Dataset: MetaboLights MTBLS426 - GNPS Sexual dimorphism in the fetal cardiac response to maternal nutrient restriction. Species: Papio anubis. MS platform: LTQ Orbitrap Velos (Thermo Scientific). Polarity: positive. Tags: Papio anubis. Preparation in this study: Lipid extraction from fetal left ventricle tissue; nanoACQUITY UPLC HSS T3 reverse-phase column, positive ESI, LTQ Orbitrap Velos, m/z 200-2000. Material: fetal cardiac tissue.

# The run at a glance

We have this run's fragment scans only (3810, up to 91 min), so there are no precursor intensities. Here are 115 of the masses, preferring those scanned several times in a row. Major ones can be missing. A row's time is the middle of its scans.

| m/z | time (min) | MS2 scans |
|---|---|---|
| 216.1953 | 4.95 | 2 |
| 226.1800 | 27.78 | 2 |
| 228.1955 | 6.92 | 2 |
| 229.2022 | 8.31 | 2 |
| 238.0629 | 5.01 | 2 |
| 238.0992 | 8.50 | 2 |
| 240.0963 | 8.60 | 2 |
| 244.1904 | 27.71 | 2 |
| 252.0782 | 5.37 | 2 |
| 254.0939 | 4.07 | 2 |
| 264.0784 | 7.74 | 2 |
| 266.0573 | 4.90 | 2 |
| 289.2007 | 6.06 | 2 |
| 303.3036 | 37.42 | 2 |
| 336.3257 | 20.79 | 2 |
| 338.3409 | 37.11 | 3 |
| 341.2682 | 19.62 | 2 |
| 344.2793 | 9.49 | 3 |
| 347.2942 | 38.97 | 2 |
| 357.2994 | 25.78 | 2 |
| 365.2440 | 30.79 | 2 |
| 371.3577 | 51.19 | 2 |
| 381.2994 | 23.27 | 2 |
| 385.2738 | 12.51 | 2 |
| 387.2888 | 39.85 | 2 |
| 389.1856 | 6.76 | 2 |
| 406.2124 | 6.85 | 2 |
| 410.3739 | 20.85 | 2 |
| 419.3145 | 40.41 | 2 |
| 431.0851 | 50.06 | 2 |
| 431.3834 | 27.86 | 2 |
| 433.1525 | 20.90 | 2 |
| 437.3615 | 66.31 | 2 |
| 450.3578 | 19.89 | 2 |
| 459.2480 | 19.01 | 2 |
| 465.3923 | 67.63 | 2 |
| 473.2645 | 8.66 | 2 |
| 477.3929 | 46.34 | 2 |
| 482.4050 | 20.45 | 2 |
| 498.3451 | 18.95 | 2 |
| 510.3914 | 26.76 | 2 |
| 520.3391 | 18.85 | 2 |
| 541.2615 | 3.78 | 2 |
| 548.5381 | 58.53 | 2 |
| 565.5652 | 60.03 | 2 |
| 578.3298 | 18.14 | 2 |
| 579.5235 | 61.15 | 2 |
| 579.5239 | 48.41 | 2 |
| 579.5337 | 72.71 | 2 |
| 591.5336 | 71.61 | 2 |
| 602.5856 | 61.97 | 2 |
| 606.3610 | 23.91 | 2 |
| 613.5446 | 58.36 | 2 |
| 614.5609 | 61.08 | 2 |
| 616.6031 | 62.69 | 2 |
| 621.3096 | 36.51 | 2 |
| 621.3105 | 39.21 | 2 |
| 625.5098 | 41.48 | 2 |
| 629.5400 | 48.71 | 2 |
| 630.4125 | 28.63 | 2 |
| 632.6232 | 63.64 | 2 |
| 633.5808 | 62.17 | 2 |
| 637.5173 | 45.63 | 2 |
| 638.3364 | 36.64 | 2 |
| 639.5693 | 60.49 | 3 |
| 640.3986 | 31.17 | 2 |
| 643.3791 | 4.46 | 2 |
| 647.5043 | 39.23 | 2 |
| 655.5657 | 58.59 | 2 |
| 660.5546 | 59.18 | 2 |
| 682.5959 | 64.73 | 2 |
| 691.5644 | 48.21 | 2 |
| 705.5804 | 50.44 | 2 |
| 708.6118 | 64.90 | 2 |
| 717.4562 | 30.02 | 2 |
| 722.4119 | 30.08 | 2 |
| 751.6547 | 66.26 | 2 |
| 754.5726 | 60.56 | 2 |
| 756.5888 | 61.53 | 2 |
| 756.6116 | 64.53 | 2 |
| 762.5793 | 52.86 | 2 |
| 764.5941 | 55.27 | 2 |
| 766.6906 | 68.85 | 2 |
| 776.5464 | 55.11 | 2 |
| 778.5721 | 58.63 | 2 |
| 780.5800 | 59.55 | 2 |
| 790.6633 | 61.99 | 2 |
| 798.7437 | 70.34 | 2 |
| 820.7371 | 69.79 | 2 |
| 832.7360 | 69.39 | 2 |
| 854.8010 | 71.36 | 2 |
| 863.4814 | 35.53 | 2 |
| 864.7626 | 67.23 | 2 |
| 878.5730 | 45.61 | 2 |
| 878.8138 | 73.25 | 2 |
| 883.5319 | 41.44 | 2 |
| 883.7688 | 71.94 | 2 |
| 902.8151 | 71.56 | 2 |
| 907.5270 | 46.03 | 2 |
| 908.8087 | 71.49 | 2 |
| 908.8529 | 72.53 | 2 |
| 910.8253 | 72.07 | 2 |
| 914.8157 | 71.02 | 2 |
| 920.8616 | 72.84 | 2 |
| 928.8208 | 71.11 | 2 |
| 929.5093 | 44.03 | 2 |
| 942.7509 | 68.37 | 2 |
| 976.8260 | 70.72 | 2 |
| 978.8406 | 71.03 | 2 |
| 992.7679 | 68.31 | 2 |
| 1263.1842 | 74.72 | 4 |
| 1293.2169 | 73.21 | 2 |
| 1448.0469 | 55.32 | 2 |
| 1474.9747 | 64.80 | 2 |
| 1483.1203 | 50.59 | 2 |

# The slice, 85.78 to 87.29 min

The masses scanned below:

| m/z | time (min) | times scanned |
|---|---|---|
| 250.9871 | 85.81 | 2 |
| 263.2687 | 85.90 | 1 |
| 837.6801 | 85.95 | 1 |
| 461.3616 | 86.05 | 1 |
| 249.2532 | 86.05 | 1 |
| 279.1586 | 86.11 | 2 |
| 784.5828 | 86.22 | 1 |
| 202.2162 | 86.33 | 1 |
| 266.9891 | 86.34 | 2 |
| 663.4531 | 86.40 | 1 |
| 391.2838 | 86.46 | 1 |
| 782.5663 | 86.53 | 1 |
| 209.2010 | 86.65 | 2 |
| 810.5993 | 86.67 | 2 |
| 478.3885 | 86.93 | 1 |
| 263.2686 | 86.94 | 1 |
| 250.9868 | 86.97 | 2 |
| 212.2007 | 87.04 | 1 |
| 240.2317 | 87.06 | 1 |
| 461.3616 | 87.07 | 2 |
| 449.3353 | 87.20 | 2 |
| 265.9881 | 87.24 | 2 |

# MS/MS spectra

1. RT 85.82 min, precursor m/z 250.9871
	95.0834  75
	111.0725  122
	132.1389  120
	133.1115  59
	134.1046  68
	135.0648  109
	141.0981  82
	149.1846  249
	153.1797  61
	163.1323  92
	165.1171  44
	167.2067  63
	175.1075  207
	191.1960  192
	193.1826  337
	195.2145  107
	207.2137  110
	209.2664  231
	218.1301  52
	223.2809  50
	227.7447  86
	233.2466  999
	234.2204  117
Likely inorganic or metal-containing ion. This scan alone may not settle the call.

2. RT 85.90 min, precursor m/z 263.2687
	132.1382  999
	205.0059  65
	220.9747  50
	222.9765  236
Best ion formula, uncertain: C14H35N2O2+.
Annotated peaks: m/z 132.1382 C7H18NO+ loss of C7H17NO

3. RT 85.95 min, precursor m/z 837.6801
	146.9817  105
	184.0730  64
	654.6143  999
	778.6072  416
Likely the lipid SM 42:1;O2 (C47H95N2O6P, [M+Na]+).
Annotated peaks: m/z 146.9817 C2H5NaO4P+ | m/z 778.6072 C44H86NNaO6P+ loss of C3H9N

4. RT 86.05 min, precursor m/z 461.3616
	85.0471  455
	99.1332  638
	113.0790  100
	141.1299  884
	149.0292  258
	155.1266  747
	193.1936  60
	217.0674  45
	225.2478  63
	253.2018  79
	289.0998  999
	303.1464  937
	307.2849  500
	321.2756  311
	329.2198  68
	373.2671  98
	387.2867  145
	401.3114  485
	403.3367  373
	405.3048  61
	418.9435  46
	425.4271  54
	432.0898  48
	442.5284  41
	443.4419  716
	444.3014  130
The ion is C29H49O4+. This scan alone may not settle the call. Some main peaks are unassigned, so the spectrum may be mixed.

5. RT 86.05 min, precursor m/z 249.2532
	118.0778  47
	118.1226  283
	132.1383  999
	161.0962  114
Low-mass fragments fit 132.1383 C7H18NO+, 118.1226 C6H16NO+.

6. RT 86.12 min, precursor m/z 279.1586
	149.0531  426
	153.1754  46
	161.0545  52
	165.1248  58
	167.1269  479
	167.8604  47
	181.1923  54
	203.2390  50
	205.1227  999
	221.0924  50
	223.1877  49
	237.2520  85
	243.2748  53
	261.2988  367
Best ion formula, uncertain: C16H23O4+.

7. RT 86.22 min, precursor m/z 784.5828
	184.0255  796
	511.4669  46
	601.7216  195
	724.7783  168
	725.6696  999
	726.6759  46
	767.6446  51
Best ion formula, uncertain: C44H83NO8P+. Some main peaks are unassigned, so the spectrum may be mixed.

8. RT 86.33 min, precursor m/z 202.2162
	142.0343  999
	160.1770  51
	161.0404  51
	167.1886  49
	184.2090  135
Best ion formula, uncertain: C12H28NO+. Some main peaks are unassigned, so the spectrum may be mixed.

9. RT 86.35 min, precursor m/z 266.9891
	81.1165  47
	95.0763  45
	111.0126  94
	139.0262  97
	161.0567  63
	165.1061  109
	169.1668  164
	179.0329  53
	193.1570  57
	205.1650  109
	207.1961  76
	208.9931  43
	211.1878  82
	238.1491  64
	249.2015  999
Likely inorganic or metal-containing ion. This scan alone may not settle the call.

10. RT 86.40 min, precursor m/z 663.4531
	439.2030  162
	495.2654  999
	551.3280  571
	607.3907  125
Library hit: Tris(2,4-di-tert-butylphenyl)phosphate; C42H63O4P; [M+H]+; CC(C)(C)c1ccc(OP(=O)(Oc2ccc(C(C)(C)C)cc2C(C)(C)C)Oc2ccc(C(C)(C)C)cc2C(C)(C)C)c(C(C)(C)C)c1.
Annotated peaks: m/z 439.2030 C26H32O4P+ | m/z 495.2654 C30H40O4P+ loss of C12H24 | m/z 551.3280 C34H48O4P+ loss of C8H16 | m/z 607.3907 C38H56O4P+ loss of C4H8

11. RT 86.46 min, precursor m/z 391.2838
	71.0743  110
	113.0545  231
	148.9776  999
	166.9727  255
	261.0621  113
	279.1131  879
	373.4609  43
Best ion formula, uncertain: C24H39O4+. Another ion of the same compound would help confirm this. Some main peaks are unassigned, so the spectrum may be mixed.

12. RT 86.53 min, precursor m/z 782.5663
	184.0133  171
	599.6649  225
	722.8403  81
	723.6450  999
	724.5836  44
Best ion formula, uncertain: C44H81NO8P+. This scan alone may not settle the call. Some main peaks are unassigned, so the spectrum may be mixed.

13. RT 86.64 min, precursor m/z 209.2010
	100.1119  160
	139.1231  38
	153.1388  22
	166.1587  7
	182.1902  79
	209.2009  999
Ion C13H25N2+, likely [M+H]+ of C13H24N2; structure open.
Annotated peaks: m/z 100.1119 C6H14N+ loss of C7H11N | m/z 139.1231 C8H15N2+ loss of C5H10 | m/z 153.1388 C9H17N2+ loss of C4H8 | m/z 166.1587 C11H20N+ loss of C2H5N | m/z 182.1902 C12H24N+ loss of HCN | m/z 209.2009 C13H25N2+ (precursor)

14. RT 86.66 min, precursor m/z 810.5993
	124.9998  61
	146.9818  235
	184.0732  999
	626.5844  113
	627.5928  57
Ion C46H85NO8P+, likely [M+H]+ of C46H84NO8P; structure open. Class: Glycerophospholipids.
Annotated peaks: m/z 124.9998 C2H6O4P+ | m/z 184.0732 C5H15NO4P+ | m/z 627.5928 C39H79O5+ loss of C7H6NO3P

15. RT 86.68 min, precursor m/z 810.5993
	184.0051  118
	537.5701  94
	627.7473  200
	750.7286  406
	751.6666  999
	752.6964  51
Best ion formula, uncertain: C46H85NO8P+. Some main peaks are unassigned, so the spectrum may be mixed.

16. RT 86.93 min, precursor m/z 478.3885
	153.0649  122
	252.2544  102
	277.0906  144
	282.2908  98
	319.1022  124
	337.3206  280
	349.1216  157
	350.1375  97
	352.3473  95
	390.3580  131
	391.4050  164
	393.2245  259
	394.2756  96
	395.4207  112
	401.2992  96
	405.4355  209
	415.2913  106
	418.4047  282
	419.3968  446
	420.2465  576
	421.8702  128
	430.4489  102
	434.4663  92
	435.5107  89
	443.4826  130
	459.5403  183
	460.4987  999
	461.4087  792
Best ion formula, uncertain: C29H52NO4+. Some main peaks are unassigned, so the spectrum may be mixed.

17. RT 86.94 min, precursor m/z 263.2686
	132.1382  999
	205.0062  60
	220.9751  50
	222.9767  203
Best ion formula, uncertain: C14H35N2O2+.
Annotated peaks: m/z 132.1382 C7H18NO+ loss of C7H17NO

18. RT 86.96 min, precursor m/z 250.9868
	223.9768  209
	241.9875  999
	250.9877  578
Likely inorganic or metal-containing ion. This scan alone may not settle the call.

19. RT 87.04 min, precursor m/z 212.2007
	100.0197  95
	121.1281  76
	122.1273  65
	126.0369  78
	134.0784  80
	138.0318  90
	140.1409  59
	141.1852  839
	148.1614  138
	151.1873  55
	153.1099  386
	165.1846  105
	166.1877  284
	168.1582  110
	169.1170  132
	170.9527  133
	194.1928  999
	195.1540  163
Best ion formula, uncertain: C13H26NO+. Some main peaks are unassigned, so the spectrum may be mixed.

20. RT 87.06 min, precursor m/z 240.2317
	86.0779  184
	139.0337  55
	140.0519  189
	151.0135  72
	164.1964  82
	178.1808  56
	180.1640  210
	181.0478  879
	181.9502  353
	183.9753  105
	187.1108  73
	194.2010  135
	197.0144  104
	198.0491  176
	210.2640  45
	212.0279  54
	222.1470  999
Best ion formula, uncertain: C15H30NO+. Some main peaks are unassigned, so the spectrum may be mixed.

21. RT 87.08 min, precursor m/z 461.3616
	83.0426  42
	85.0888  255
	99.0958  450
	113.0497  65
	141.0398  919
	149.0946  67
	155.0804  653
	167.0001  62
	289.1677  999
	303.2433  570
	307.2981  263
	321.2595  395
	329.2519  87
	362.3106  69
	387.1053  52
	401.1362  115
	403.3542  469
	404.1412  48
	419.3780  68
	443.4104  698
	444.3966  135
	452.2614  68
The ion is C29H49O4+. This scan alone may not settle the call. Some main peaks are unassigned, so the spectrum may be mixed.

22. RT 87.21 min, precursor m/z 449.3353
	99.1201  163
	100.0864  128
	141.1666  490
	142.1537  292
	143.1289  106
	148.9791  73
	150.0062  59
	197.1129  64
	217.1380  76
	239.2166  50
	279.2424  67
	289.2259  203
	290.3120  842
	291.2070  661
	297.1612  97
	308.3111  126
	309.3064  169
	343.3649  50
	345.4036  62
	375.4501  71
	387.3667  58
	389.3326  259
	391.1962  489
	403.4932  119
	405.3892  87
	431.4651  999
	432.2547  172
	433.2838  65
Low-mass fragments fit 143.1289 C6H15N4+, 100.0864 C4H10N3+.

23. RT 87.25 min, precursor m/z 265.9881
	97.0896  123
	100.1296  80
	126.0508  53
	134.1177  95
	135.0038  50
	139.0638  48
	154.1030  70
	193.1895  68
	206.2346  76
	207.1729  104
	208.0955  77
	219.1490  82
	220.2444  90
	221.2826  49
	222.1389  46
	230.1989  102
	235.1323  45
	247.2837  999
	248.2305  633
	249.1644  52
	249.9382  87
Likely inorganic or metal-containing ion. This scan alone may not settle the call.

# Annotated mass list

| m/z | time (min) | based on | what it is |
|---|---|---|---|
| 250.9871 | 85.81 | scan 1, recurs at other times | probably an inorganic or metal-containing ion (perhaps background, or a peak's tail) |
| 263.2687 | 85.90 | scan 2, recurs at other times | tentatively C14H35N2O2+ (perhaps background, or a peak's tail) |
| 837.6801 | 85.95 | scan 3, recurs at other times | likely SM 42:1;O2, C47H95N2O6P [M+Na]+ (perhaps background, or a peak's tail) |
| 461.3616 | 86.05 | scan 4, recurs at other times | probably C29H49O4+ (the spectrum may be mixed) (perhaps background, or a peak's tail) |
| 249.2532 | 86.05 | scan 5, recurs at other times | unknown (perhaps background, or a peak's tail) |
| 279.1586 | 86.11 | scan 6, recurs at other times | tentatively C16H23O4+ (perhaps background, or a peak's tail) |
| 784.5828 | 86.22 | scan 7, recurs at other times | tentatively C44H83NO8P+ (the spectrum may be mixed) (perhaps background, or a peak's tail) |
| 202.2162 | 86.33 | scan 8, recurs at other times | tentatively C12H28NO+ (the spectrum may be mixed) (perhaps background, or a peak's tail) |
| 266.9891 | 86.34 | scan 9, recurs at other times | probably an inorganic or metal-containing ion (perhaps background, or a peak's tail) |
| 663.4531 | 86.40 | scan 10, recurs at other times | putatively Tris(2,4-di-tert-butylphenyl)phosphate, C42H63O4P [M+H]+, usually a lab contaminant (perhaps background, or a peak's tail) |
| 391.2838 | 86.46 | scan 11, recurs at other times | tentatively C24H39O4+ (the spectrum may be mixed) (perhaps background, or a peak's tail) |
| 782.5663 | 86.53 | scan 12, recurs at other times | tentatively C44H81NO8P+ (the spectrum may be mixed) (perhaps background, or a peak's tail) |
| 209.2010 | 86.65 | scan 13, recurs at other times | probably C13H24N2 [M+H]+ (perhaps background, or a peak's tail) |
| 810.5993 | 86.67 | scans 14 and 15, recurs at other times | probably C46H84NO8P [M+H]+ (perhaps background, or a peak's tail) |
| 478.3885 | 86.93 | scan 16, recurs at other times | tentatively C29H52NO4+ (the spectrum may be mixed) (perhaps background, or a peak's tail) |
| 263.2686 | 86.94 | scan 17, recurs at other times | tentatively C14H35N2O2+ (perhaps background, or a peak's tail) |
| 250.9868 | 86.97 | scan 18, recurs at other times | probably an inorganic or metal-containing ion (perhaps background, or a peak's tail) |
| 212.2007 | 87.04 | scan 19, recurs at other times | tentatively C13H26NO+ (the spectrum may be mixed) (perhaps background, or a peak's tail) |
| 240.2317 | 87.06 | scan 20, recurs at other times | tentatively C15H30NO+ (the spectrum may be mixed) (perhaps background, or a peak's tail) |
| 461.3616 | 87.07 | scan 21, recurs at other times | probably C29H49O4+ (the spectrum may be mixed) (perhaps background, or a peak's tail) |
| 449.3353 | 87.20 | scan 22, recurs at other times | unknown (perhaps background, or a peak's tail) |
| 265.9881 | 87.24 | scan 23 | probably an inorganic or metal-containing ion |